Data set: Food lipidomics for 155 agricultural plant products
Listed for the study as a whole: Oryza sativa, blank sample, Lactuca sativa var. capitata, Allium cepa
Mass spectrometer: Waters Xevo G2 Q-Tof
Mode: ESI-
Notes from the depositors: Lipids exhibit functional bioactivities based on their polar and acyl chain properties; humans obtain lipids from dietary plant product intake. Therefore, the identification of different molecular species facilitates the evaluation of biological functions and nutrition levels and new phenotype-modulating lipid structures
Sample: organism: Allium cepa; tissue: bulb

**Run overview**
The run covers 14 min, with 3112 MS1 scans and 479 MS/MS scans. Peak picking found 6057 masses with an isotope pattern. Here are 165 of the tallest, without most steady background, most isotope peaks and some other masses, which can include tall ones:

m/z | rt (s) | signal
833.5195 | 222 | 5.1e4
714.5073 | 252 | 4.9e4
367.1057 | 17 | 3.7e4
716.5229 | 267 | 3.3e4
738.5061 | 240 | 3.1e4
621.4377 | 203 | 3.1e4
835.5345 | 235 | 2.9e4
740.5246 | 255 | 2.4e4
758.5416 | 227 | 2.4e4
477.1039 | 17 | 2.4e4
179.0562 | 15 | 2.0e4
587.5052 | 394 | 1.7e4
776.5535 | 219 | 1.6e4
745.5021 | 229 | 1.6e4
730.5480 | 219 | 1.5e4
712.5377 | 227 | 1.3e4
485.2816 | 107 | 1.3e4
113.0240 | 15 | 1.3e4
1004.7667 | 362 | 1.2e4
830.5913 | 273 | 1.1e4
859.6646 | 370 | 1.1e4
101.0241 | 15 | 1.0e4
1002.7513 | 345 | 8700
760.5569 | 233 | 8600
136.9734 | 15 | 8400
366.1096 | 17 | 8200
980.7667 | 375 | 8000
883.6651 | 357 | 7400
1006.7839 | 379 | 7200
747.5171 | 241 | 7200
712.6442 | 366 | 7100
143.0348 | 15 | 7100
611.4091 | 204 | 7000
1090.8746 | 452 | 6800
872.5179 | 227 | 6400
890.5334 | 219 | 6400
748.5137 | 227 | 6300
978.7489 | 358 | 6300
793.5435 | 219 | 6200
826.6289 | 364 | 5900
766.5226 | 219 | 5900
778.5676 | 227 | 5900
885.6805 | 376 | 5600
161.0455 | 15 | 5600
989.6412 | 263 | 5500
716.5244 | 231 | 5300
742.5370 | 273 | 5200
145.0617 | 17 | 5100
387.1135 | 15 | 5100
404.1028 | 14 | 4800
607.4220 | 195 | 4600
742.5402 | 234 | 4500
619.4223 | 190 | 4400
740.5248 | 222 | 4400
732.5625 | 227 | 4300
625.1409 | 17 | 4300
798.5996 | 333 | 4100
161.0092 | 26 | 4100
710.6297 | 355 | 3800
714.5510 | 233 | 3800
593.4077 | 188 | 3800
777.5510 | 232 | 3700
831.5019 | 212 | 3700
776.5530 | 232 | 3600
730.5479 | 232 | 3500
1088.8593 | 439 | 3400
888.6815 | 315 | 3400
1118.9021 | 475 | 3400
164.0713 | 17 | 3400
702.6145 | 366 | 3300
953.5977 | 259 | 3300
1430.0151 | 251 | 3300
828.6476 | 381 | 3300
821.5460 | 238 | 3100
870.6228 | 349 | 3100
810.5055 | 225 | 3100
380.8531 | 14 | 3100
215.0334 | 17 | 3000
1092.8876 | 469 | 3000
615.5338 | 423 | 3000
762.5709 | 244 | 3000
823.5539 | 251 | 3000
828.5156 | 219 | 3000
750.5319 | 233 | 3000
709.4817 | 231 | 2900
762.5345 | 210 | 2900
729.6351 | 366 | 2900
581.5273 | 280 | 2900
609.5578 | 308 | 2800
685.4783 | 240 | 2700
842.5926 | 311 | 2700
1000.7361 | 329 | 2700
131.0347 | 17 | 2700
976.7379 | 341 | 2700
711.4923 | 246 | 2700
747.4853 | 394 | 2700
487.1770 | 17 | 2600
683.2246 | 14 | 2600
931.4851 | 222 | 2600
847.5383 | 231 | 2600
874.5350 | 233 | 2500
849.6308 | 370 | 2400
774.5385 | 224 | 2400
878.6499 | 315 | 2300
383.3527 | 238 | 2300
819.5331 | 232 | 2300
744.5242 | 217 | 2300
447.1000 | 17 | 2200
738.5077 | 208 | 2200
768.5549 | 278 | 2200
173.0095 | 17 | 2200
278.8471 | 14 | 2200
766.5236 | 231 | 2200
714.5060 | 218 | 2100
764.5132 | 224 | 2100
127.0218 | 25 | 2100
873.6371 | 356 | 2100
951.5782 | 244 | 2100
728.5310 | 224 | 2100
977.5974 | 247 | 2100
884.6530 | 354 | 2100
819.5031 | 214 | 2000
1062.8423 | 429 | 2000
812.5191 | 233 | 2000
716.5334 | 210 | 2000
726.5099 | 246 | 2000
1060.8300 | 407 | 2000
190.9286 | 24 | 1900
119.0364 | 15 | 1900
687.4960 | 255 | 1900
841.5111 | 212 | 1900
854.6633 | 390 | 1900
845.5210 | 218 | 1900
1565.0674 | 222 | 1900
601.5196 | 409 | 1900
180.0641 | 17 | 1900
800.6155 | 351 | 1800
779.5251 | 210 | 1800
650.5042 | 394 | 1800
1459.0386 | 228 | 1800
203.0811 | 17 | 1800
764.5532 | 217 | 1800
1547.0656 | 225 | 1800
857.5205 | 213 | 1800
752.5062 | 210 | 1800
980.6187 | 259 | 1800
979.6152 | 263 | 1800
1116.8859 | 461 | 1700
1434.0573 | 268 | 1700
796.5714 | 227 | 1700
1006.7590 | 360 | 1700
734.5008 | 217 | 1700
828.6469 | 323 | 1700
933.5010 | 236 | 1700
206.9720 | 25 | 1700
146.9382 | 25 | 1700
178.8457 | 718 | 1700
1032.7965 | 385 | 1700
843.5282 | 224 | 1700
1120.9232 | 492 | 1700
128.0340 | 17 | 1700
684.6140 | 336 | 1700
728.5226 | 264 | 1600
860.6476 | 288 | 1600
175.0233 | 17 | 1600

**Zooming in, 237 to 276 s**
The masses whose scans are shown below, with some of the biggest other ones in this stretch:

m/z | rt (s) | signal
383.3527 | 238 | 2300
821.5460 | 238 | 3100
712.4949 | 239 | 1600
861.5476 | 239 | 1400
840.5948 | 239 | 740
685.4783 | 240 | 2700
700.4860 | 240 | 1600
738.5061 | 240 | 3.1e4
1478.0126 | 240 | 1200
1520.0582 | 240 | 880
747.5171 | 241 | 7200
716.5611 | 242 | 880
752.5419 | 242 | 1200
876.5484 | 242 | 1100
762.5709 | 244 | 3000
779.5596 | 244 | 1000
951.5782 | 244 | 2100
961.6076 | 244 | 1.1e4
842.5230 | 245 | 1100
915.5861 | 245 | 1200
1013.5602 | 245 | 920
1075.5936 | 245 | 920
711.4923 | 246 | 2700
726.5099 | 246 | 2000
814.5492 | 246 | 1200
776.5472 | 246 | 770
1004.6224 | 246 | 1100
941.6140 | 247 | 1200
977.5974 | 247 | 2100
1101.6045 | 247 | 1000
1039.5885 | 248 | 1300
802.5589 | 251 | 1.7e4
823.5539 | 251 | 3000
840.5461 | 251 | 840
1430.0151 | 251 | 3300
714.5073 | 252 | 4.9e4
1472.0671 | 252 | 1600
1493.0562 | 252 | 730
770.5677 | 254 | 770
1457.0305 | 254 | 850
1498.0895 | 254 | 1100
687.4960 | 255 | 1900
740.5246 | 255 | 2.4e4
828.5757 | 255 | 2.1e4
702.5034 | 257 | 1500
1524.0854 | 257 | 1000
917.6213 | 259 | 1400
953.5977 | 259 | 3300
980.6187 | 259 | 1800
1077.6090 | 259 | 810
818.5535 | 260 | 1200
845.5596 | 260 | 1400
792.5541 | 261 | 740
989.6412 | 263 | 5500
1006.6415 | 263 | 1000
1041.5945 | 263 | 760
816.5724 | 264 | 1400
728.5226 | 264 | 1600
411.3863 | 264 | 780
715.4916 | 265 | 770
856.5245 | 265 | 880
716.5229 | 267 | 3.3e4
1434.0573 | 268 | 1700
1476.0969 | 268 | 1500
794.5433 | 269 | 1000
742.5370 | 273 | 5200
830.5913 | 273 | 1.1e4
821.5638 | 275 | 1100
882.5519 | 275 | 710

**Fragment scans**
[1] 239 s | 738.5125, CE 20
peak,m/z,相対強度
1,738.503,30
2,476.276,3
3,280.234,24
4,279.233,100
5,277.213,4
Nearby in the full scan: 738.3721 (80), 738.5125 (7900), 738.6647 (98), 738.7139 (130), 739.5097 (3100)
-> C41H73NO8P-; most likely C41H74NO8P as [M-H]-. No structure assigned. Confidence 1.00. Class: Glycerophospholipids.
Peak assignments: 738.503 C41H73NO8P- (precursor); 279.233 C18H31O2-

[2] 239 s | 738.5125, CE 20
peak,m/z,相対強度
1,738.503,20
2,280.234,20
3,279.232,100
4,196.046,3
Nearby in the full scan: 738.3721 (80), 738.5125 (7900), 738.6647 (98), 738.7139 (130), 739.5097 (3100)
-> C41H73NO8P-; most likely C41H74NO8P as [M-H]-. No structure assigned. Confidence 1.00. Class: Glycerophospholipids.
Peak assignments: 738.503 C41H73NO8P- (precursor); 279.232 C18H31O2-

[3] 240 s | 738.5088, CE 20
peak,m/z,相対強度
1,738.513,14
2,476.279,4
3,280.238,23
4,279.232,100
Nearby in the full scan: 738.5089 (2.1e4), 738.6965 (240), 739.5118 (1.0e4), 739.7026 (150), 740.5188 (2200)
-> [M-H]- of PE 18:2_18:2, C41H74NO8P (rule-based lipid annotation).
Peak assignments: 738.513 C41H73NO8P- (precursor); 279.232 C18H31O2-

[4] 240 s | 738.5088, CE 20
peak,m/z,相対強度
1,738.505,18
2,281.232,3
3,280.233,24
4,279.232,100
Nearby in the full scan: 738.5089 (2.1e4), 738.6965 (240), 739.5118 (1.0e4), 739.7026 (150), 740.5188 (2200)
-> [M-H]- of PE 18:2_18:2, C41H74NO8P (rule-based lipid annotation).
Peak assignments: 738.505 C41H73NO8P- (precursor); 279.232 C18H31O2-

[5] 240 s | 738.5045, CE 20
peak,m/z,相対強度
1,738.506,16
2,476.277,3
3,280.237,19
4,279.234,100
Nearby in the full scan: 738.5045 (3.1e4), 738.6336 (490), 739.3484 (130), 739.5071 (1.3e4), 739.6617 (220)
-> phosphatidylethanolamine; PE 18:2_18:2; C41H74NO8P; [M-H]-.
Peak assignments: 738.506 C41H73NO8P- (precursor); 279.234 C18H31O2-

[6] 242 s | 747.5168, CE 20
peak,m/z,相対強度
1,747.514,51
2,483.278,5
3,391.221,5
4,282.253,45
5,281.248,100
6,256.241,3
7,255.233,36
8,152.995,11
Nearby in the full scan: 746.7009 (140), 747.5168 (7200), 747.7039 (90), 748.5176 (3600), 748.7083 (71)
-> Lipid: PG 16:0_18:1 (C40H77O10P, [M-H]-).
Peak assignments: 747.514 C40H76O10P- (precursor); 483.278 C22H44O9P-; 281.248 C18H33O2-; 255.233 C16H31O2-; 152.995 C3H6O5P-

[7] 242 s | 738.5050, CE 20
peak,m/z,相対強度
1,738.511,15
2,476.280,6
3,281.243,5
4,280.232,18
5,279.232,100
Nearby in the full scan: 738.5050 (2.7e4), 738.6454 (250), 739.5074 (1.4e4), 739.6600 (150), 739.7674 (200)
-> phosphatidylethanolamine; PE 18:2_18:2; C41H74NO8P; [M-H]-.
Peak assignments: 738.511 C41H73NO8P- (precursor); 476.280 C23H43NO7P-; 279.232 C18H31O2-

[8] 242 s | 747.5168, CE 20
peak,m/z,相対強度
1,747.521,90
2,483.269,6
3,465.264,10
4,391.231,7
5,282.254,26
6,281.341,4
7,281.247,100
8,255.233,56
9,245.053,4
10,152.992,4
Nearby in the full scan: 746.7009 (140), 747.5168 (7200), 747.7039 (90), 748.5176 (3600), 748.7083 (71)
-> Best ion formula, uncertain: C40H76O10P-.
Peak assignments: 747.521 C40H76O10P- (precursor); 483.269 C22H44O9P-; 465.264 C22H42O8P-; 281.247 C18H33O2-; 255.233 C16H31O2-

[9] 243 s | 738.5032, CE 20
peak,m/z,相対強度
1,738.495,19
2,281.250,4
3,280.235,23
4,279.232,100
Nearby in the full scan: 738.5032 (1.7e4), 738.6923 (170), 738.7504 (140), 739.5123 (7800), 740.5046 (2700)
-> Lipid: PE 18:2_18:2 (C41H74NO8P, [M-H]-). Double-bond positions are not determined.
Peak assignments: 281.250 C18H33O2-; 279.232 C18H31O2-

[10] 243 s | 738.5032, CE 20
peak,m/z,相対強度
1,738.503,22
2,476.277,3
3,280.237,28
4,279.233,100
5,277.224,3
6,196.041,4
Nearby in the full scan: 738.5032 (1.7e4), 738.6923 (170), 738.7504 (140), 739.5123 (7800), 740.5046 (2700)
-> C41H73NO8P-; most likely C41H74NO8P as [M-H]-. No structure assigned. Confidence 1.00. Class: Glycerophospholipids.
Peak assignments: 738.503 C41H73NO8P- (precursor); 279.233 C18H31O2-

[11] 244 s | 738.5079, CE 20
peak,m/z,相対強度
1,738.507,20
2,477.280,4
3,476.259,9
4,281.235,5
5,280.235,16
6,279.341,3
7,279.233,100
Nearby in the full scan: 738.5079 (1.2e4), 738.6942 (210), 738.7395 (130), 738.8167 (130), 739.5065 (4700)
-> phosphatidylethanolamine; PE 18:2_18:2; C41H74NO8P; [M-H]-. Chain lengths come from the fragments; sn-positions and double-bond positions are open.
Peak assignments: 738.507 C41H73NO8P- (precursor); 279.233 C18H31O2-

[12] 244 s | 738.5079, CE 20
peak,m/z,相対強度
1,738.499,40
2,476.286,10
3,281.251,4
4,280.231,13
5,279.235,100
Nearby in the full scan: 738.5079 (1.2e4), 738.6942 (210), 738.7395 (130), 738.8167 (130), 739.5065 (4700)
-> C41H73NO8P-; most likely C41H74NO8P as [M-H]-. No structure assigned. Confidence 0.98. Class: Glycerophospholipids.
Peak assignments: 738.499 C41H73NO8P- (precursor); 281.251 C18H33O2-; 280.231 C17H30NO2-; 279.235 C18H31O2-

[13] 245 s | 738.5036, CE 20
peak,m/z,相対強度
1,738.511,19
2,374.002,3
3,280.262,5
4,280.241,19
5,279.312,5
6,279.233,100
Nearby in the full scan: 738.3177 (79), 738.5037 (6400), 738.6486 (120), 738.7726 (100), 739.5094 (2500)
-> C41H73NO8P-; most likely C41H74NO8P as [M-H]-. No structure assigned. Confidence 0.99. Class: Glycerophospholipids.
Peak assignments: 738.511 C41H73NO8P- (precursor); 280.262 C18H34NO-; 279.233 C18H31O2-

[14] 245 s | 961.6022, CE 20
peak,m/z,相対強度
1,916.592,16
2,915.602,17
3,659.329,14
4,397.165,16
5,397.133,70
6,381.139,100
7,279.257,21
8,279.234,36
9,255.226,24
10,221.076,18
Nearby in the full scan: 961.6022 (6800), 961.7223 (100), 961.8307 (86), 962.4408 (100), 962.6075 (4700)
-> Best ion formula, uncertain: C50H90O15P-. Confidence 0.59.
Peak assignments: 279.234 C18H31O2-

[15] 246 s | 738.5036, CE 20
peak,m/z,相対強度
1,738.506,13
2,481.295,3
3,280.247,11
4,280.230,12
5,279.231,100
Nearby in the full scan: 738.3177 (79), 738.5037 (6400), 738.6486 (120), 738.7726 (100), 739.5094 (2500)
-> Level 3: PE 18:2_18:2 | C41H74NO8P | [M-H]-. Chain lengths come from the fragments; sn-positions and double-bond positions are open.
Peak assignments: 738.506 C41H73NO8P- (precursor); 280.230 C17H30NO2-; 279.231 C18H31O2-

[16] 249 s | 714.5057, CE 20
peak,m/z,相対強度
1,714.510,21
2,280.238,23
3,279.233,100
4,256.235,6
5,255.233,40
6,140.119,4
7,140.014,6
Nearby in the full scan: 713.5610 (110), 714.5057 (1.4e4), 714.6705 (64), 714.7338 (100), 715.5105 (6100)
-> Lipid: PE 16:0_18:2 (C39H74NO8P, [M-H]-).
Peak assignments: 714.510 C39H73NO8P- (precursor); 279.233 C18H31O2-; 255.233 C16H31O2-

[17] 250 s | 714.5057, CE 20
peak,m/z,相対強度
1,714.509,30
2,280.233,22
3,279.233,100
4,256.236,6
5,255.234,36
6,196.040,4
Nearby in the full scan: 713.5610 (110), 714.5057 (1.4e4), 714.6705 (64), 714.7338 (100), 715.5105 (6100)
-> Fragments are those of a phosphatidylethanolamine. Mass fits PE 16:0_18:2, C39H74NO8P, as [M-H]-. Chain lengths come from the fragments; sn-positions and double-bond positions are open.
Peak assignments: 714.509 C39H73NO8P- (precursor); 279.233 C18H31O2-; 255.234 C16H31O2-

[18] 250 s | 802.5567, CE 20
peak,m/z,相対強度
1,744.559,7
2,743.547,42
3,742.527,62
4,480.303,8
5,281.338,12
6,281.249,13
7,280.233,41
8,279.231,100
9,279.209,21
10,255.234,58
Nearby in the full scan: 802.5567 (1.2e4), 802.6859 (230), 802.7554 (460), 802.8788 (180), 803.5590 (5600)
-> Lipid PC 34:2 (C42H80NO8P, [M+HCOO]-); chains and positions are not fixed. Confidence 0.93.
Peak assignments: 281.249 C18H33O2-; 279.231 C18H31O2-; 255.234 C16H31O2-

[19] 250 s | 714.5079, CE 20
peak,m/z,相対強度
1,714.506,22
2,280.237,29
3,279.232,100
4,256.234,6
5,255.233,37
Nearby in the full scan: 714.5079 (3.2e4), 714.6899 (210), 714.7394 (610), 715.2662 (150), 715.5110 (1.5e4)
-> Level 3: PE 16:0_18:2 | C39H74NO8P | [M-H]-. Double-bond positions are not determined.
Peak assignments: 714.506 C39H73NO8P- (precursor); 279.232 C18H31O2-; 255.233 C16H31O2-

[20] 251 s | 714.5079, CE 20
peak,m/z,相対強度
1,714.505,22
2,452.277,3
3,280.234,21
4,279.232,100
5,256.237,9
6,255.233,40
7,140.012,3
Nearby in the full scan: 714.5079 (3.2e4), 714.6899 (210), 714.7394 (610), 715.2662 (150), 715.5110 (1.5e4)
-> Lipid: PE 16:0_18:2 (C39H74NO8P, [M-H]-).
Peak assignments: 714.505 C39H73NO8P- (precursor); 279.232 C18H31O2-; 255.233 C16H31O2-

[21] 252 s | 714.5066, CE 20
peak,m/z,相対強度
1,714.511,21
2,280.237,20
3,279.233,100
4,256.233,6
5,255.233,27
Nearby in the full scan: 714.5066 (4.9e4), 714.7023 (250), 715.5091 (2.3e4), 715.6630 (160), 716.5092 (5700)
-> phosphatidylethanolamine; PE 16:0_18:2; C39H74NO8P; [M-H]-. Chain lengths come from the fragments; sn-positions and double-bond positions are open.
Peak assignments: 714.511 C39H73NO8P- (precursor); 279.233 C18H31O2-; 255.233 C16H31O2-

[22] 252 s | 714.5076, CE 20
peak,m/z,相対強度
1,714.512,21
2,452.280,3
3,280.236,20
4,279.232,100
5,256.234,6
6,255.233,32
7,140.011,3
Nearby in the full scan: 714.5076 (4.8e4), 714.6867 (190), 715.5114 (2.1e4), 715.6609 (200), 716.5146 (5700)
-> Level 3: PE 16:0_18:2 | C39H74NO8P | [M-H]-. Double-bond positions are not determined.
Peak assignments: 714.512 C39H73NO8P- (precursor); 279.232 C18H31O2-; 255.233 C16H31O2-

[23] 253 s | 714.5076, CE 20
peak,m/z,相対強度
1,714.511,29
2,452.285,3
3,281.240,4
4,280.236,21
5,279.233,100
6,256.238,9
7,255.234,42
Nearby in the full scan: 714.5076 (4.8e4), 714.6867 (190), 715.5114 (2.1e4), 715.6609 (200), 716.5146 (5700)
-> phosphatidylethanolamine; PE 16:0_18:2; C39H74NO8P; [M-H]-.
Peak assignments: 714.511 C39H73NO8P- (precursor); 279.233 C18H31O2-; 255.234 C16H31O2-

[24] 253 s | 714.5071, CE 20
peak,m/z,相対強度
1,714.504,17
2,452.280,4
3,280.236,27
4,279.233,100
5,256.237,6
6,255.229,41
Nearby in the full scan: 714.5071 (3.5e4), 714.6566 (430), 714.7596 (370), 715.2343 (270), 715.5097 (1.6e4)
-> phosphatidylethanolamine; PE 16:0_18:2; C39H74NO8P; [M-H]-. Double-bond positions are not determined.
Peak assignments: 714.504 C39H73NO8P- (precursor); 279.233 C18H31O2-

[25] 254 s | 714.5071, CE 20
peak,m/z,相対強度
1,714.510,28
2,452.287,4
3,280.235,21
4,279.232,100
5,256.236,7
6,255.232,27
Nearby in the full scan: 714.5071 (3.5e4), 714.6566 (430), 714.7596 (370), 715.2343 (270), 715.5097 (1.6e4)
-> [M-H]- of PE 16:0_18:2, C39H74NO8P (rule-based lipid annotation).
Peak assignments: 714.510 C39H73NO8P- (precursor); 279.232 C18H31O2-; 255.232 C16H31O2-

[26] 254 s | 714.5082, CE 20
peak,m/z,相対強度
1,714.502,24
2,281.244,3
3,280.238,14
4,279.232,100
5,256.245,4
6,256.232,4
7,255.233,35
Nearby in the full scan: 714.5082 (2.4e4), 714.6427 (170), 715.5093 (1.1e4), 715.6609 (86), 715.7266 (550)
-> phosphatidylethanolamine; PE 16:0_18:2; C39H74NO8P; [M-H]-.
Peak assignments: 714.502 C39H73NO8P- (precursor); 279.232 C18H31O2-; 255.233 C16H31O2-

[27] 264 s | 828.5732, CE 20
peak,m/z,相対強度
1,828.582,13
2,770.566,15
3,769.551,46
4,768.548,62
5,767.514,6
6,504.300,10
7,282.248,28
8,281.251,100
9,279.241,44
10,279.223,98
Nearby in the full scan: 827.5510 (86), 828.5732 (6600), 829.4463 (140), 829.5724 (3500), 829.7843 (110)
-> [M+CH3COO]- of C43H80NO8P; probably PE-NMe2(18:1(9Z)/18:2(9Z,12Z)), CCCCCC=CCC=CCCCCCCCC(=O)OC(COC(=O)CCCCCCCC=CCCCCCCCC)COP(=O)(O)OCCN(C)C or a near isomer. Confidence 0.76. Class: Glycerophospholipids.
Peak assignments: 828.582 C45H83NO10P- (precursor); 770.566 C43H81NO8P- loss of C2H2O2; 768.548 C43H79NO8P- loss of C2H4O2; 767.514 C43H76O9P- loss of C2H7NO; 281.251 C18H33O2-

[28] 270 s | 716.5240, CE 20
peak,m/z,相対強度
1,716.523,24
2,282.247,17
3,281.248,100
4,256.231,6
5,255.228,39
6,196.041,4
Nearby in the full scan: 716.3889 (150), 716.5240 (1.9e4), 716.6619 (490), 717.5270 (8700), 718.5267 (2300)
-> A weak lead: PE 34:1, C39H76NO8P, [M-H]-. Confidence 0.53.
Peak assignments: 716.523 C39H75NO8P- (precursor); 281.248 C18H33O2-

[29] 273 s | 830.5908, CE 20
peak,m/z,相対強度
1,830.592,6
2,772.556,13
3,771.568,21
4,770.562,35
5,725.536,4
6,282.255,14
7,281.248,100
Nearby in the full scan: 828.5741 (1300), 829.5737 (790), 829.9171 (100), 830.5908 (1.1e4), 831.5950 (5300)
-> phosphatidylcholine; PC 18:1_18:1; C44H84NO8P; [M+HCOO]-. Chain lengths come from the fragments; sn-positions and double-bond positions are open.
Peak assignments: 830.592 C45H85NO10P- (precursor); 772.556 C42H79NO9P- loss of C3H6O; 770.562 C43H81NO8P- loss of C2H4O2; 281.248 C18H33O2-

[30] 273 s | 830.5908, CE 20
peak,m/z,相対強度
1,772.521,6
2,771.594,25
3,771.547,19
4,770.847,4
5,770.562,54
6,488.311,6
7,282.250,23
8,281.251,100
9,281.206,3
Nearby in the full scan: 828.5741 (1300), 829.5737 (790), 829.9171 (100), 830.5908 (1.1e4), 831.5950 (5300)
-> [M+HCOO]- of PC 18:1_18:1, C44H84NO8P (rule-based lipid annotation). Chain lengths come from the fragments; sn-positions and double-bond positions are open.
Peak assignments: 772.521 C41H75NO10P- loss of C4H10; 771.547 C43H80O9P- loss of C2H5NO; 770.562 C43H81NO8P- loss of C2H4O2; 488.311 C25H47NO6P-; 281.251 C18H33O2-

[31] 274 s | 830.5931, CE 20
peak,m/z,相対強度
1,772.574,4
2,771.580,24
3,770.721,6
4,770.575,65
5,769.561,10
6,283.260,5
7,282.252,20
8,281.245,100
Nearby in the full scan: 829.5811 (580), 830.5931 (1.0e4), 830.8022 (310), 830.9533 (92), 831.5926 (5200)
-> PC 18:1_18:1, C44H84NO8P, [M+HCOO]-; phosphatidylcholine by its class-specific fragments.
Peak assignments: 281.245 C18H33O2-

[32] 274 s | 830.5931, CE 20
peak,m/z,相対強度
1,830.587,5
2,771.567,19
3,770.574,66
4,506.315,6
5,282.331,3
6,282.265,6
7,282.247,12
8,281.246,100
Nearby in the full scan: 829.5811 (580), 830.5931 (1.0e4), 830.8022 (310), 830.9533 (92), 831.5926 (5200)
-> [M+HCOO]- of PC 18:1_18:1, C44H84NO8P (rule-based lipid annotation). Chain lengths come from the fragments; sn-positions and double-bond positions are open.
Peak assignments: 830.587 C45H85NO10P- (precursor); 281.246 C18H33O2-

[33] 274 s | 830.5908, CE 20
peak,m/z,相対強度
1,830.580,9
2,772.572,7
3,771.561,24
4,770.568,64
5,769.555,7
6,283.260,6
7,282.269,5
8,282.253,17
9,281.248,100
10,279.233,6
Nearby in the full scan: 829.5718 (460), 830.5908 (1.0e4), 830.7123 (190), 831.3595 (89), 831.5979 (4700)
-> phosphatidylcholine; PC 18:1_18:1; C44H84NO8P; [M+HCOO]-.
Peak assignments: 771.561 C43H80O9P- loss of C2H5NO; 770.568 C43H81NO8P- loss of C2H4O2; 281.248 C18H33O2-; 279.233 C18H31O2-

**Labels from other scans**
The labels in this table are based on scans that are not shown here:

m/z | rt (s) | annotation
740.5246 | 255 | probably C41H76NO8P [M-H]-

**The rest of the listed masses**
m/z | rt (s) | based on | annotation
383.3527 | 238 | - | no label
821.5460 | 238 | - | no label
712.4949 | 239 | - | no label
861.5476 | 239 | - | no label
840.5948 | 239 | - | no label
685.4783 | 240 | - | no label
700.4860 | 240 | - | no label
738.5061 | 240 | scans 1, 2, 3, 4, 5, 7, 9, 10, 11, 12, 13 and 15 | PE 18:2_18:2, C41H74NO8P [M-H]-
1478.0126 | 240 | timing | probably [2M-H]- of the molecule that gives 738.5061 (PE 18:2_18:2)
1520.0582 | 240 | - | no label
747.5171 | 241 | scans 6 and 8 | PG 16:0_18:1 or its isomer BMP, C40H77O10P [M-H]-
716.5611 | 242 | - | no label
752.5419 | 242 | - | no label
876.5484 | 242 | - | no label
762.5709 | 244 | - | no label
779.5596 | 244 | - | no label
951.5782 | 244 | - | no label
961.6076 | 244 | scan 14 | tentatively C50H90O15P-
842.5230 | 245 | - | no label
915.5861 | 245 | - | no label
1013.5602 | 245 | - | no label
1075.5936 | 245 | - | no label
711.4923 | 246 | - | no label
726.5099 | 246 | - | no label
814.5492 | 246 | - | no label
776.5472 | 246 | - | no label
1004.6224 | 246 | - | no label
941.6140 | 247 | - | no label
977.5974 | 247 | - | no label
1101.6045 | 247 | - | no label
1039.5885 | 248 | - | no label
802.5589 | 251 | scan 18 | PC 34:2, C42H80NO8P [M+HCOO]-
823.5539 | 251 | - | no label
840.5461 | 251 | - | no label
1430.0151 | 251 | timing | probably [2M-H]- of the molecule that gives 714.5073 (PE 16:0_18:2)
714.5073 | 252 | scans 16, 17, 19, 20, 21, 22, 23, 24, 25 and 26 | PE 16:0_18:2, C39H74NO8P [M-H]-
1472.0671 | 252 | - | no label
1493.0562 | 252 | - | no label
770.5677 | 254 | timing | probably an in-source fragment of the molecule that gives 828.5757 (likely PE-NMe2(18:1(9Z)/18:2(9Z,12Z)) or an isomer)
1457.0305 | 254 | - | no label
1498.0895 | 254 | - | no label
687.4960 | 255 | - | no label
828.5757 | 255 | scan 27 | likely PE-NMe2(18:1(9Z)/18:2(9Z,12Z)) or an isomer, C43H80NO8P [M+CH3COO]-
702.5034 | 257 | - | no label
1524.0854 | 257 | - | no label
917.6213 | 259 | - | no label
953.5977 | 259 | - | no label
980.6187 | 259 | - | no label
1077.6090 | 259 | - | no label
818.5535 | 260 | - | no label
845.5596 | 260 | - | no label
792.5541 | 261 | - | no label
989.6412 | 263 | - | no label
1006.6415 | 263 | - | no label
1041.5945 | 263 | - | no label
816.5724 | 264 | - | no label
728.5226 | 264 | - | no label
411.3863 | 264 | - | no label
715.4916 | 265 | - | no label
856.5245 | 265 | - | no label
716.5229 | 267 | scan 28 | tentatively PE 34:1, C39H76NO8P [M-H]-
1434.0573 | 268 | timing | probably [2M-H]- of the molecule that gives 716.5229 (tentatively PE 34:1)
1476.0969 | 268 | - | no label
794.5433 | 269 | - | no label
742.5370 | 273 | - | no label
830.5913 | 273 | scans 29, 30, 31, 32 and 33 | PC 18:1_18:1, C44H84NO8P [M+HCOO]-
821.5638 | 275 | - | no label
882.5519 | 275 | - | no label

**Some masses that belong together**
- At 240 s, 2 masses probably come from one molecule, PE 18:2_18:2 (C41H74NO8P): 738.5061 [M-H]- and 1478.0126 [2M-H]-.
- At 252 s, 2 masses probably come from one molecule, PE 16:0_18:2 (C39H74NO8P): 714.5073 [M-H]- and 1430.0151 [2M-H]-.
- At 255 s, 2 masses probably come from one molecule, likely PE-NMe2(18:1(9Z)/18:2(9Z,12Z)) or an isomer (C43H80NO8P): 828.5757 [M+CH3COO]- and 770.5677 fragment.
- At 267 s, 2 masses probably come from one molecule, tentatively PE 34:1 (C39H76NO8P): 716.5229 [M-H]- and 1434.0573 [2M-H]-.